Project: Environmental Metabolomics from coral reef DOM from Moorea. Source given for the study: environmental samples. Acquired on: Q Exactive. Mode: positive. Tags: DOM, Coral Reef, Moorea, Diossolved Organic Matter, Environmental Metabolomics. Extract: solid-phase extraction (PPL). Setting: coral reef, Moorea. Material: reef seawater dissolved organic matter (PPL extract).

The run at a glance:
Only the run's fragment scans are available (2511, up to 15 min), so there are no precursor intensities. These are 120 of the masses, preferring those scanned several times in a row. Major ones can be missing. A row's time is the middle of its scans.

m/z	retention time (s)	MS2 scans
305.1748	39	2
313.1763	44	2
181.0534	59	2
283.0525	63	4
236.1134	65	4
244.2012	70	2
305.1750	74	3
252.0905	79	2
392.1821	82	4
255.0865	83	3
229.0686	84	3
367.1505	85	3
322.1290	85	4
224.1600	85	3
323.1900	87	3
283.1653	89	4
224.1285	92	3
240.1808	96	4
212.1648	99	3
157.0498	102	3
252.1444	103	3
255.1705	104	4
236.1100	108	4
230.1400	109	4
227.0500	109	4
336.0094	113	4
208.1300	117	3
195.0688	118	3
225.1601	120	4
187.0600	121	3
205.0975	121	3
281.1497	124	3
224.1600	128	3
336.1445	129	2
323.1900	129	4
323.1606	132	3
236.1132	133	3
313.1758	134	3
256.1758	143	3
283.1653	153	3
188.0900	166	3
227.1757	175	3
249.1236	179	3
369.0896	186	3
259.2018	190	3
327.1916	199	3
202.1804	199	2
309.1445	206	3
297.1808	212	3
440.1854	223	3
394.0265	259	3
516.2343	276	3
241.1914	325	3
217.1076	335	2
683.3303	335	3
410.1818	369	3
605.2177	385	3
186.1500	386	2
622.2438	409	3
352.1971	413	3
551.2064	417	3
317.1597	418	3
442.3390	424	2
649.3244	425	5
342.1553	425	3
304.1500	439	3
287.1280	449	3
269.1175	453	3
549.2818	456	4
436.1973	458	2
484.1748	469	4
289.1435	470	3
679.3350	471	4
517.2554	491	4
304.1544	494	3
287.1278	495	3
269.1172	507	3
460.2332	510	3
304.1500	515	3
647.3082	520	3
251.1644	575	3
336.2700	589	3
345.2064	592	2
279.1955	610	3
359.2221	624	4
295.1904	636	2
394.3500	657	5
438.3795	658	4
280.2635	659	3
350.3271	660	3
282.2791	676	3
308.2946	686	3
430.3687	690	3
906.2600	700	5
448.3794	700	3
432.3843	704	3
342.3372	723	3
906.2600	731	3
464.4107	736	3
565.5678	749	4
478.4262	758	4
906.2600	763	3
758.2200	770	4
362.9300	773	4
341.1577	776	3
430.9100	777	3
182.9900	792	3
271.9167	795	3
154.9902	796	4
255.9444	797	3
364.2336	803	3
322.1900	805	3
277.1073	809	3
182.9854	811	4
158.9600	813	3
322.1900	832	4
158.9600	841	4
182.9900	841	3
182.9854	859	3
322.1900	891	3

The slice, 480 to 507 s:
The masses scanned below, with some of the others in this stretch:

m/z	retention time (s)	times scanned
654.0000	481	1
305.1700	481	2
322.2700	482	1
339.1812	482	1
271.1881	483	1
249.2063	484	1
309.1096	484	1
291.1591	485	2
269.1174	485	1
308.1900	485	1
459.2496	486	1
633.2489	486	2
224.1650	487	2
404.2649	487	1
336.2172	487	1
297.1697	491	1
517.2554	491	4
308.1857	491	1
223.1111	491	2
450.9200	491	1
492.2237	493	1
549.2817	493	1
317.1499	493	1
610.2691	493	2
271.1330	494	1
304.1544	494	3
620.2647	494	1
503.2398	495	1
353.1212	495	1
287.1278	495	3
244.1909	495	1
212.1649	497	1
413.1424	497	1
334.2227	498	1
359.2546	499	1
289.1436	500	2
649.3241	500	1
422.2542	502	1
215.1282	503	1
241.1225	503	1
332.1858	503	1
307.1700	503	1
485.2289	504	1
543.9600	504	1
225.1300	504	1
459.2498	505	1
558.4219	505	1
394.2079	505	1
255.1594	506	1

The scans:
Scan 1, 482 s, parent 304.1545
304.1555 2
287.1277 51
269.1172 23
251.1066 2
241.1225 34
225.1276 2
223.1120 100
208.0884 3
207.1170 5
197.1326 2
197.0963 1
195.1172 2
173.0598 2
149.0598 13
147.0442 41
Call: Ion C17H22NO4+, likely [M+NH4]+ of C17H18O4; structure open.
Fragment ions: 304.1555 C17H22NO4+ (precursor); 287.1277 C17H19O4+ (loss of NH3); 269.1172 C17H17O3+ (loss of H2O + NH3); 241.1225 C16H17O2+ (loss of CH5NO2); 223.1120 C16H15O+; 207.1170 C16H15+; 149.0598 C9H9O2+; 147.0442 C9H7O2+

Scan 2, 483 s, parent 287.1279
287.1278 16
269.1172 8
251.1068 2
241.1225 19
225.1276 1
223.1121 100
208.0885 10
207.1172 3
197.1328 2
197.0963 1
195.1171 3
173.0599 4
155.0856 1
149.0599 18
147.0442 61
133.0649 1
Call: Comes out with scan 1, and together they fit one molecule, C17H18O4, as [M+NH4]+ there and [M+H]+ here. So this ion is probably C17H19O4+.
Fragment ions: 287.1278 C17H19O4+ (precursor); 269.1172 C17H17O3+ (loss of H2O); 241.1225 C16H17O2+ (loss of CH2O2); 223.1121 C16H15O+ (loss of CH2O2 + H2O); 149.0599 C9H9O2+; 147.0442 C9H7O2+

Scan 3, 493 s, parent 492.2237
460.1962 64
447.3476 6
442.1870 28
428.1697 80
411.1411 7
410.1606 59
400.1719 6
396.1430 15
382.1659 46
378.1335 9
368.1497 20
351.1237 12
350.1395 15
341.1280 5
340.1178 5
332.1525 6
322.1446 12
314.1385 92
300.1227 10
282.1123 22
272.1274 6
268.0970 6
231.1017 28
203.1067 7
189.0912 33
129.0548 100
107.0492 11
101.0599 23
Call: By mass alone: 129.0548 C6H9O3+, 107.0492 C7H7O+, 101.0599 C5H9O2+.

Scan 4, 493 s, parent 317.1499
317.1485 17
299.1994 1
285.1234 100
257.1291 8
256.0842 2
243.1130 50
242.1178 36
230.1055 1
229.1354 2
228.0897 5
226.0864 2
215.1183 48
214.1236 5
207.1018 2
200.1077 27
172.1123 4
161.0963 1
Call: The ion is C17H21N2O4+.
Fragment ions: 317.1485 C17H21N2O4+ (precursor); 285.1234 C16H17N2O3+ (loss of CH4O); 257.1291 C15H17N2O2+ (loss of C2H4O2); 243.1130 C14H15N2O2+ (loss of C3H6O2); 242.1178 C15H16NO2+ (loss of C2H5NO2); 215.1183 C13H15N2O+; 214.1236 C14H16NO+; 200.1077 C13H14NO+

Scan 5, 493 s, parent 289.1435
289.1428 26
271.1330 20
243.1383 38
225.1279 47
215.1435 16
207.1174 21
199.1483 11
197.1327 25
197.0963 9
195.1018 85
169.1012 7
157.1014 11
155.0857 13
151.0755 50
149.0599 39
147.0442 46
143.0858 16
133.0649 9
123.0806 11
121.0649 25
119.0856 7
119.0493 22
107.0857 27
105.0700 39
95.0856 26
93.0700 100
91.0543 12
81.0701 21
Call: The ion is C17H21O4+.
Fragment ions: 289.1428 C17H21O4+ (precursor); 271.1330 C17H19O3+ (loss of H2O); 243.1383 C16H19O2+ (loss of CH2O2); 225.1279 C16H17O+ (loss of CH2O2 + H2O); 215.1435 C15H19O+ (loss of C2H2O3); 207.1174 C16H15+; 199.1483 C15H19+ (loss of C2H2O4); 197.1327 C15H17+ (loss of C2H4O4); 197.0963 C14H13O+ (loss of C3H8O3); 195.1018 C11H15O3+ (loss of C6H6O); 169.1012 C13H13+; 157.1014 C12H13+; 155.0857 C12H11+; 151.0755 C9H11O2+; 149.0599 C9H9O2+; 147.0442 C9H7O2+; 143.0858 C11H11+; 133.0649 C9H9O+; 123.0806 C8H11O+; 121.0649 C8H9O+; 119.0856 C9H11+; 119.0493 C8H7O+; 107.0857 C8H11+; 105.0700 C8H9+; 95.0856 C7H11+; 93.0700 C7H9+; 91.0543 C7H7+; 81.0701 C6H9+

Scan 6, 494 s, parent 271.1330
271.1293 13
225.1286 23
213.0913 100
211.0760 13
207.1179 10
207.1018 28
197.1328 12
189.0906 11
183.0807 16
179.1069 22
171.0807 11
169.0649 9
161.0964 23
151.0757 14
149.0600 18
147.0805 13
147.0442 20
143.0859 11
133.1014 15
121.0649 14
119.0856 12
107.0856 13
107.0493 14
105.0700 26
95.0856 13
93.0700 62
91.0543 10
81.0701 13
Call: The ion is C17H19O3+.
Fragment ions: 225.1286 C16H17O+ (loss of CH2O2); 213.0913 C14H13O2+ (loss of C3H6O); 211.0760 C14H11O2+ (loss of C3H8O); 207.1179 C16H15+ (loss of CH2O2 + H2O); 207.1018 C12H15O3+ (loss of C5H4); 197.1328 C15H17+ (loss of C2H2O3); 189.0906 C12H13O2+ (loss of C5H6O); 183.0807 C13H11O+ (loss of C4H8O2); 179.1069 C11H15O2+ (loss of C6H4O); 171.0807 C12H11O+; 169.0649 C12H9O+; 161.0964 C11H13O+; 151.0757 C9H11O2+; 149.0600 C9H9O2+; 147.0805 C10H11O+; 147.0442 C9H7O2+; 143.0859 C11H11+; 133.1014 C10H13+; 121.0649 C8H9O+; 119.0856 C9H11+; 107.0856 C8H11+; 107.0493 C7H7O+; 105.0700 C8H9+; 95.0856 C7H11+; 93.0700 C7H9+; 91.0543 C7H7+; 81.0701 C6H9+

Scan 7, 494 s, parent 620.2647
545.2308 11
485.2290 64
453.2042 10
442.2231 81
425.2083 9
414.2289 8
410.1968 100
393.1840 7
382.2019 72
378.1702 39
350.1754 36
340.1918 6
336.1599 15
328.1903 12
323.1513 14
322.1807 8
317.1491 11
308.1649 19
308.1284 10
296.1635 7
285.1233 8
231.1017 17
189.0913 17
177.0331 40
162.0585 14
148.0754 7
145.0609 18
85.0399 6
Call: By mass alone: 145.0609 C5H9N2O3+, 85.0399 C3H5N2O+. Ranked ion formulas (unconfirmed): C30H42N3O9S+, score 0.26.

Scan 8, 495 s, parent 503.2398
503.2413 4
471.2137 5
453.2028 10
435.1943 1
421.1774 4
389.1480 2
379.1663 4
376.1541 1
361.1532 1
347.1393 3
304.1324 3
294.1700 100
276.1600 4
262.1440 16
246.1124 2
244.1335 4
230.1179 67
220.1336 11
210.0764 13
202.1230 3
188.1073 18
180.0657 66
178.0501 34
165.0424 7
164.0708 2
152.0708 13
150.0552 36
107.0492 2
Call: By mass alone: 152.0708 C8H10NO2+. Ranked ion formulas (unconfirmed): C26H35N2O8+, score 0.25.

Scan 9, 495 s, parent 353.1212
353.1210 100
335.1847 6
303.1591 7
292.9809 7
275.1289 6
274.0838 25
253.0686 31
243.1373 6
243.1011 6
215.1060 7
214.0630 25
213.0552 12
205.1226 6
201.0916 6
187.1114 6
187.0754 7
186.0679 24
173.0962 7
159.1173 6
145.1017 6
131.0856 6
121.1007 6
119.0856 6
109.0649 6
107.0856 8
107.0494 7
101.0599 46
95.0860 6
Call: Ion formula probably C15H22NaO8+. A better scan would help confirm this.
Fragment ions: 353.1210 C15H22NaO8+ (precursor); 253.0686 C10H14NaO6+; 215.1060 C14H15O2+; 214.0630 C13H10O3+•; 213.0552 C13H9O3+; 205.1226 C13H17O2+; 201.0916 C13H13O2+; 187.1114 C13H15O+; 187.0754 C12H11O2+; 186.0679 C12H10O2+•; 173.0962 C12H13O+; 159.1173 C12H15+; 145.1017 C11H13+; 131.0856 C10H11+; 121.1007 C9H13+; 119.0856 C9H11+; 109.0649 C7H9O+; 107.0856 C8H11+; 107.0494 C7H7O+; 101.0599 C5H9O2+; 95.0860 C7H11+

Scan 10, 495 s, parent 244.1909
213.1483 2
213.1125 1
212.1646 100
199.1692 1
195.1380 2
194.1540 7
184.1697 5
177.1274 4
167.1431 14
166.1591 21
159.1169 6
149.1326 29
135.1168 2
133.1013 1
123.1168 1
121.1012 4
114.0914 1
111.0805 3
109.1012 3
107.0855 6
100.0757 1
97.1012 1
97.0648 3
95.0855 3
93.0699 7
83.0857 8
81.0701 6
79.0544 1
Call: Ion C13H26NO3+, likely [M+H]+ of C13H25NO3; structure open. Class: Fatty Acyls.
Fragment ions: 212.1646 C12H22NO2+ (loss of CH4O); 194.1540 C12H20NO+; 184.1697 C11H22NO+ (loss of C2H4O2); 177.1274 C12H17O+; 167.1431 C11H19O+ (loss of C2H7NO2); 166.1591 C11H20N+ (loss of C2H6O3); 159.1169 C12H15+; 149.1326 C11H17+; 121.1012 C9H13+; 107.0855 C8H11+; 93.0699 C7H9+; 83.0857 C6H11+; 81.0701 C6H9+

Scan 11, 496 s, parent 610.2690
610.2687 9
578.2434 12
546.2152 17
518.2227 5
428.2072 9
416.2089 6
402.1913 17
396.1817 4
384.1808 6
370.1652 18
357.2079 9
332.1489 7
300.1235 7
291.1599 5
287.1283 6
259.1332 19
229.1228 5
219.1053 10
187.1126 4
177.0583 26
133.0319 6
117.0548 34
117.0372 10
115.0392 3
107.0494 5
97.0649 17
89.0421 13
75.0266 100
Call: Mass differences fit CH4O to 578.2434. Ranked ion formulas (unconfirmed): C30H44NO10S+, score 0.56. Assuming C30H44NO10S+: fragment formulas: 578.2434 C29H40NO9S+, 546.2152 C28H36NO8S+, 518.2227 C27H36NO7S+, 428.2072 C24H30NO6+, 416.2089 C23H30NO6+, 402.1913 C22H28NO6+, 384.1808 C22H26NO5+, 370.1652 C21H24NO5+, 357.2079 C22H29O4+, 332.1489 C18H22NO5+, 300.1235 C17H18NO4+, 291.1599 C17H23O4+, 287.1283 C17H19O4+, 259.1332 C16H19O3+, 229.1228 C15H17O2+, 219.1053 C10H19O3S+, 187.1126 C13H15O+, 177.0583 C7H13O3S+, 133.0319 C5H9O2S+, 117.0548 C5H9O3+, 117.0372 C5H9OS+, 107.0494 C7H7O+, 97.0649 C6H9O+, 89.0421 C4H9S+, 75.0266 C3H7S+.

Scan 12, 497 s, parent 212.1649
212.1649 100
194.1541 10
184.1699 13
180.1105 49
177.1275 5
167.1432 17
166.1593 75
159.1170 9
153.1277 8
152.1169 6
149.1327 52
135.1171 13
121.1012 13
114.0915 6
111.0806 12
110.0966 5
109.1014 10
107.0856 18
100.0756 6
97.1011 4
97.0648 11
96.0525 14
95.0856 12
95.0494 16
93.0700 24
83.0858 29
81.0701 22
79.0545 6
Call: The ion is C12H22NO2+.
Fragment ions: 212.1649 C12H22NO2+ (precursor); 194.1541 C12H20NO+ (loss of H2O); 184.1699 C11H22NO+ (loss of CO); 177.1275 C12H17O+ (loss of H2O + NH3); 167.1432 C11H19O+ (loss of CH3NO); 166.1593 C11H20N+ (loss of CH2O2); 159.1170 C12H15+ (loss of 2 H2O + NH3); 153.1277 C10H17O+ (loss of C2H5NO); 149.1327 C11H17+ (loss of CH5NO2); 135.1171 C10H15+ (loss of C2H7NO2); 121.1012 C9H13+ (loss of C3H9NO2); 114.0915 C6H12NO+ (loss of C6H10O); 111.0806 C7H11O+; 110.0966 C7H12N+; 109.1014 C8H13+; 107.0856 C8H11+; 100.0756 C5H10NO+; 97.1011 C7H13+; 97.0648 C6H9O+; 95.0856 C7H11+; 95.0494 C6H7O+; 93.0700 C7H9+; 83.0858 C6H11+; 81.0701 C6H9+; 79.0545 C6H7+
Ranked candidates: azacyclotridecane-2,13-dione, O=C1CCCCCCCCCCC(=O)N1 as [M+H]+: 0.16; 12-amino-12-oxododecanoic acid, NC(=O)CCCCCCCCCCC(=O)O as [M+H-H2O]+ (in silico): 0.09; not listed: 0.75

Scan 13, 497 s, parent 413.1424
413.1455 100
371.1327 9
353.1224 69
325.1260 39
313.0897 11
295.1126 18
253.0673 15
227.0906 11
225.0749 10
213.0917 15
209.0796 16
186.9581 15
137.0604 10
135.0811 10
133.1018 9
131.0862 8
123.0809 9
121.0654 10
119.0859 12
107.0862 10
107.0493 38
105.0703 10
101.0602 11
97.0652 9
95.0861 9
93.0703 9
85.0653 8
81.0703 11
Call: Mass differences fit C2H2O to 371.1327, C2H4O2 to 353.1224. By mass alone: 137.0604 C8H9O2+, 135.0811 C9H11O+, 133.1018 C10H13+, 131.0862 C10H11+, 123.0809 C8H11O+, 121.0654 C8H9O+, 119.0859 C9H11+, 107.0862 C8H11+, 107.0493 C7H7O+, 105.0703 C8H9+, 101.0602 C5H9O2+, 97.0652 C6H9O+, 95.0861 C7H11+, 93.0703 C7H9+, 85.0653 C5H9O+, 81.0703 C6H9+.

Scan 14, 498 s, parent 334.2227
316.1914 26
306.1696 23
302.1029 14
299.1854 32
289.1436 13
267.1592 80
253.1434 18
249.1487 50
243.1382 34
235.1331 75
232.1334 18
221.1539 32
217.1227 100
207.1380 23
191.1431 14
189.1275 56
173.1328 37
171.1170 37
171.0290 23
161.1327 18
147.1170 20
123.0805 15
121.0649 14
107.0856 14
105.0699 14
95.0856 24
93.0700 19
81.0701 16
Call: Ion C16H32NO6+, likely [M+NH4]+ of C16H28O6; structure open.
Fragment ions: 299.1854 C16H27O5+ (loss of H2O + NH3); 267.1592 C15H23O4+; 253.1434 C14H21O4+; 249.1487 C15H21O3+; 235.1331 C14H19O3+; 232.1334 C14H18NO2+; 221.1539 C14H21O2+; 217.1227 C14H17O2+; 207.1380 C13H19O2+; 191.1431 C13H19O+; 189.1275 C13H17O+; 173.1328 C13H17+; 171.1170 C13H15+; 171.0290 C7H7O5+; 161.1327 C12H17+; 147.1170 C11H15+; 123.0805 C8H11O+; 121.0649 C8H9O+; 107.0856 C8H11+; 105.0699 C8H9+; 95.0856 C7H11+; 93.0700 C7H9+; 81.0701 C6H9+

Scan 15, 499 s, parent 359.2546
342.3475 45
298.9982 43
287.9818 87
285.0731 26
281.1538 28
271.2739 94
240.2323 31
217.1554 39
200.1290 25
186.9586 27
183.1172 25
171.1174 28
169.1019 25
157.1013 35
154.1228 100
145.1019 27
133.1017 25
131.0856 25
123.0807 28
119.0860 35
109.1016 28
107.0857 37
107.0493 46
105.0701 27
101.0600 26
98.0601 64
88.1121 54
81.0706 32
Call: Ion formula probably C18H35N2O5+.
Fragment ions: 271.2739 C16H35N2O+ (loss of C2O4); 240.2323 C15H30NO+; 217.1554 C10H21N2O3+; 200.1290 C10H18NO3+; 183.1172 C14H15+; 171.1174 C13H15+; 169.1019 C13H13+; 157.1013 C12H13+; 154.1228 C9H16NO+; 145.1019 C11H13+; 133.1017 C10H13+; 131.0856 C10H11+; 123.0807 C8H11O+; 119.0860 C9H11+; 109.1016 C8H13+; 107.0857 C8H11+; 107.0493 C7H7O+; 105.0701 C8H9+; 101.0600 C5H9O2+; 98.0601 C5H8NO+; 88.1121 C5H14N+; 81.0706 C6H9+

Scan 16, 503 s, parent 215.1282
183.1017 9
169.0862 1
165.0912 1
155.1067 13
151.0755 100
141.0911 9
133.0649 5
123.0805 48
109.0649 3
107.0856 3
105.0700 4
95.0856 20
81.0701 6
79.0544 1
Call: Ion C11H19O4+, likely [M+H]+ of C11H18O4; structure open. Class: Fatty Acyls.
Fragment ions: 183.1017 C10H15O3+ (loss of CH4O); 155.1067 C9H15O2+ (loss of C2H4O2); 151.0755 C9H11O2+; 141.0911 C8H13O2+ (loss of C3H6O2); 133.0649 C9H9O+; 123.0805 C8H11O+ (loss of C3H8O3); 105.0700 C8H9+; 95.0856 C7H11+; 81.0701 C6H9+
Ranked candidates for C11H18O4 [M+H]+: COC(=O)CCC=CCCCC(=O)OC (in silico): 0.11; dimethyl 2-(4-methylpent-4-enyl)propanedioate, C=C(C)CCCC(C(=O)OC)C(=O)OC: 0.09; dimethyl (Z)-3-methyloct-2-enedioate, COC(=O)C=C(C)CCCCC(=O)OC: 0.04; not listed: 0.76

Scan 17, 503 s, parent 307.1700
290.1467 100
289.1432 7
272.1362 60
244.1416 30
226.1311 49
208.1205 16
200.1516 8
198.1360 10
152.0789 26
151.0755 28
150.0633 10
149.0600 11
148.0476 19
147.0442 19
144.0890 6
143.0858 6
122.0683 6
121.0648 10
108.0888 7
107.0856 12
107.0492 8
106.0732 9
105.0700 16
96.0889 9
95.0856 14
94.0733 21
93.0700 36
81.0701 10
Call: By mass alone: 143.0858 C11H11+, 121.0648 C8H9O+, 107.0856 C8H11+, 107.0492 C7H7O+, 105.0700 C8H9+, 95.0856 C7H11+, 93.0700 C7H9+, 81.0701 C6H9+.

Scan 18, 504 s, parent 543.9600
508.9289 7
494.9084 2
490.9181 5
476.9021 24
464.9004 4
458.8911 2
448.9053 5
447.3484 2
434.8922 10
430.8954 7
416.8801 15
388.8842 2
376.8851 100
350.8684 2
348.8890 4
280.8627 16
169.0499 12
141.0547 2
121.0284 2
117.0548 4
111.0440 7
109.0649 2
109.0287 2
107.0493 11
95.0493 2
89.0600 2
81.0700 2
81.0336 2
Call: Reads as inorganic or metal-containing ion.

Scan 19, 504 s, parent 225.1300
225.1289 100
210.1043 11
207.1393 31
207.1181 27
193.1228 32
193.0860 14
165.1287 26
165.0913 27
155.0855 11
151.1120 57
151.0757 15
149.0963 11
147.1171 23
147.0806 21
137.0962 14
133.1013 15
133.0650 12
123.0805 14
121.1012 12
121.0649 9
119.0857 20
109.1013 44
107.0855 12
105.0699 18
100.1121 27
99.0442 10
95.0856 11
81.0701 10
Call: By mass alone: 151.1120 C10H15O+, 149.0963 C10H13O+, 147.1171 C11H15+, 137.0962 C9H13O+, 133.1013 C10H13+, 123.0805 C8H11O+, 121.1012 C9H13+, 121.0649 C8H9O+, 119.0857 C9H11+, 109.1013 C8H13+, 107.0855 C8H11+, 105.0699 C8H9+, 95.0856 C7H11+, 81.0701 C6H9+.

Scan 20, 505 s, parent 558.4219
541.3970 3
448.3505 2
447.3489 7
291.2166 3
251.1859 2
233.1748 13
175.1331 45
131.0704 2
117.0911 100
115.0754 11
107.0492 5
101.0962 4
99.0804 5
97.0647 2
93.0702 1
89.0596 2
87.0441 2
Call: Tentatively PPG (9), CC(O)COC(C)COC(C)COC(C)COC(C)COC(C)COC(C)COC(C)COC(C)CO (C27H56O10, [M+NH4]+).
Fragment ions: 233.1748 C12H25O4+; 175.1331 C9H19O3+; 117.0911 C6H13O2+; 115.0754 C6H11O2+; 107.0492 C7H7O+; 99.0804 C6H11O+
Ranked candidates for C27H56O10 [M+NH4]+: PPG (9), CC(O)COC(C)COC(C)COC(C)COC(C)COC(C)COC(C)COC(C)COC(C)CO: 0.67; not listed: 0.33

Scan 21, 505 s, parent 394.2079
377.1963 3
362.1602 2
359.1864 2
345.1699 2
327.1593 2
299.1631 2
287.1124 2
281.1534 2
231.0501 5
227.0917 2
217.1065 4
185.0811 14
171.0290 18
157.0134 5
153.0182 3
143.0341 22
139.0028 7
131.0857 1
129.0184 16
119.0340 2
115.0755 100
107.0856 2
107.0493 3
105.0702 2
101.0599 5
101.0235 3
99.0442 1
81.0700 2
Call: Ion C17H32NO9+, likely [M+NH4]+ of C17H28O9; structure open. Class: Carboxylic acids and derivatives.
Fragment ions: 217.1065 C10H17O5+; 185.0811 C9H13O4+; 171.0290 C7H7O5+; 157.0134 C6H5O5+; 143.0341 C6H7O4+; 129.0184 C5H5O4+; 115.0755 C6H11O2+; 101.0599 C5H9O2+

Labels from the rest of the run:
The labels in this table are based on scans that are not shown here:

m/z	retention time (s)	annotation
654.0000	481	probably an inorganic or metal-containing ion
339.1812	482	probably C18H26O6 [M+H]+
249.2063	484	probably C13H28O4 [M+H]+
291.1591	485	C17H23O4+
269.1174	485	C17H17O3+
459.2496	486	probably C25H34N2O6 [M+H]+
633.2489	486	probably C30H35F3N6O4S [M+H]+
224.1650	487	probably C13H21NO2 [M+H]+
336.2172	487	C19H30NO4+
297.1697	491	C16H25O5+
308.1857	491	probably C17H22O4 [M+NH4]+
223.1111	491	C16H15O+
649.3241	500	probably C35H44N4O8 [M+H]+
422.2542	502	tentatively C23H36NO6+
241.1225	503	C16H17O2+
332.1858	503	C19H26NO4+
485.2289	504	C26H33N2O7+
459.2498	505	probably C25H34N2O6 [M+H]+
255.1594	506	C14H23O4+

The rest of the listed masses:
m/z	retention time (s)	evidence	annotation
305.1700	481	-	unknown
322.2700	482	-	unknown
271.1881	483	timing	probably [M+Na]+ of the molecule that gives 249.2063 (C13H28O4)
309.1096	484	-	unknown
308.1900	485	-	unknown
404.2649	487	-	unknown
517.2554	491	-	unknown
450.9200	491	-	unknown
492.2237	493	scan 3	unknown
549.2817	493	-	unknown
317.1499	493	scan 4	C17H21N2O4+
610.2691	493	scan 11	unknown
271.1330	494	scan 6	C17H19O3+
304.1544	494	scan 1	probably C17H18O4 [M+NH4]+
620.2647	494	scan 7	unknown
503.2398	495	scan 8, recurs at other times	unknown (perhaps background, or a peak's tail)
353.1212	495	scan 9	tentatively C15H22NaO8+
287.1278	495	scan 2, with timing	probably [M+H]+ of the molecule that gives 304.1544 (C17H18O4)
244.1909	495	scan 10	probably C13H25NO3 [M+H]+
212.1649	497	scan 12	C12H22NO2+
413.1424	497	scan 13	unknown
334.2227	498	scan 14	probably C16H28O6 [M+NH4]+
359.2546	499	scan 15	tentatively C18H35N2O5+
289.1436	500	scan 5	C17H21O4+
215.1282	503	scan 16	probably C11H18O4 [M+H]+
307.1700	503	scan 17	unknown
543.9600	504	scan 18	probably an inorganic or metal-containing ion
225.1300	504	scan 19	unknown
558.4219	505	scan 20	tentatively PPG (9), C27H56O10 [M+NH4]+, usually a lab contaminant
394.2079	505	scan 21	probably C17H28O9 [M+NH4]+

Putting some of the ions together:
- At 484 s, 2 masses probably come from one molecule, C13H28O4: 249.2063 [M+H]+ and 271.1881 [M+Na]+.
- At 494 s, 2 masses probably come from one molecule, C17H18O4: 304.1544 [M+NH4]+ and 287.1278 [M+H]+.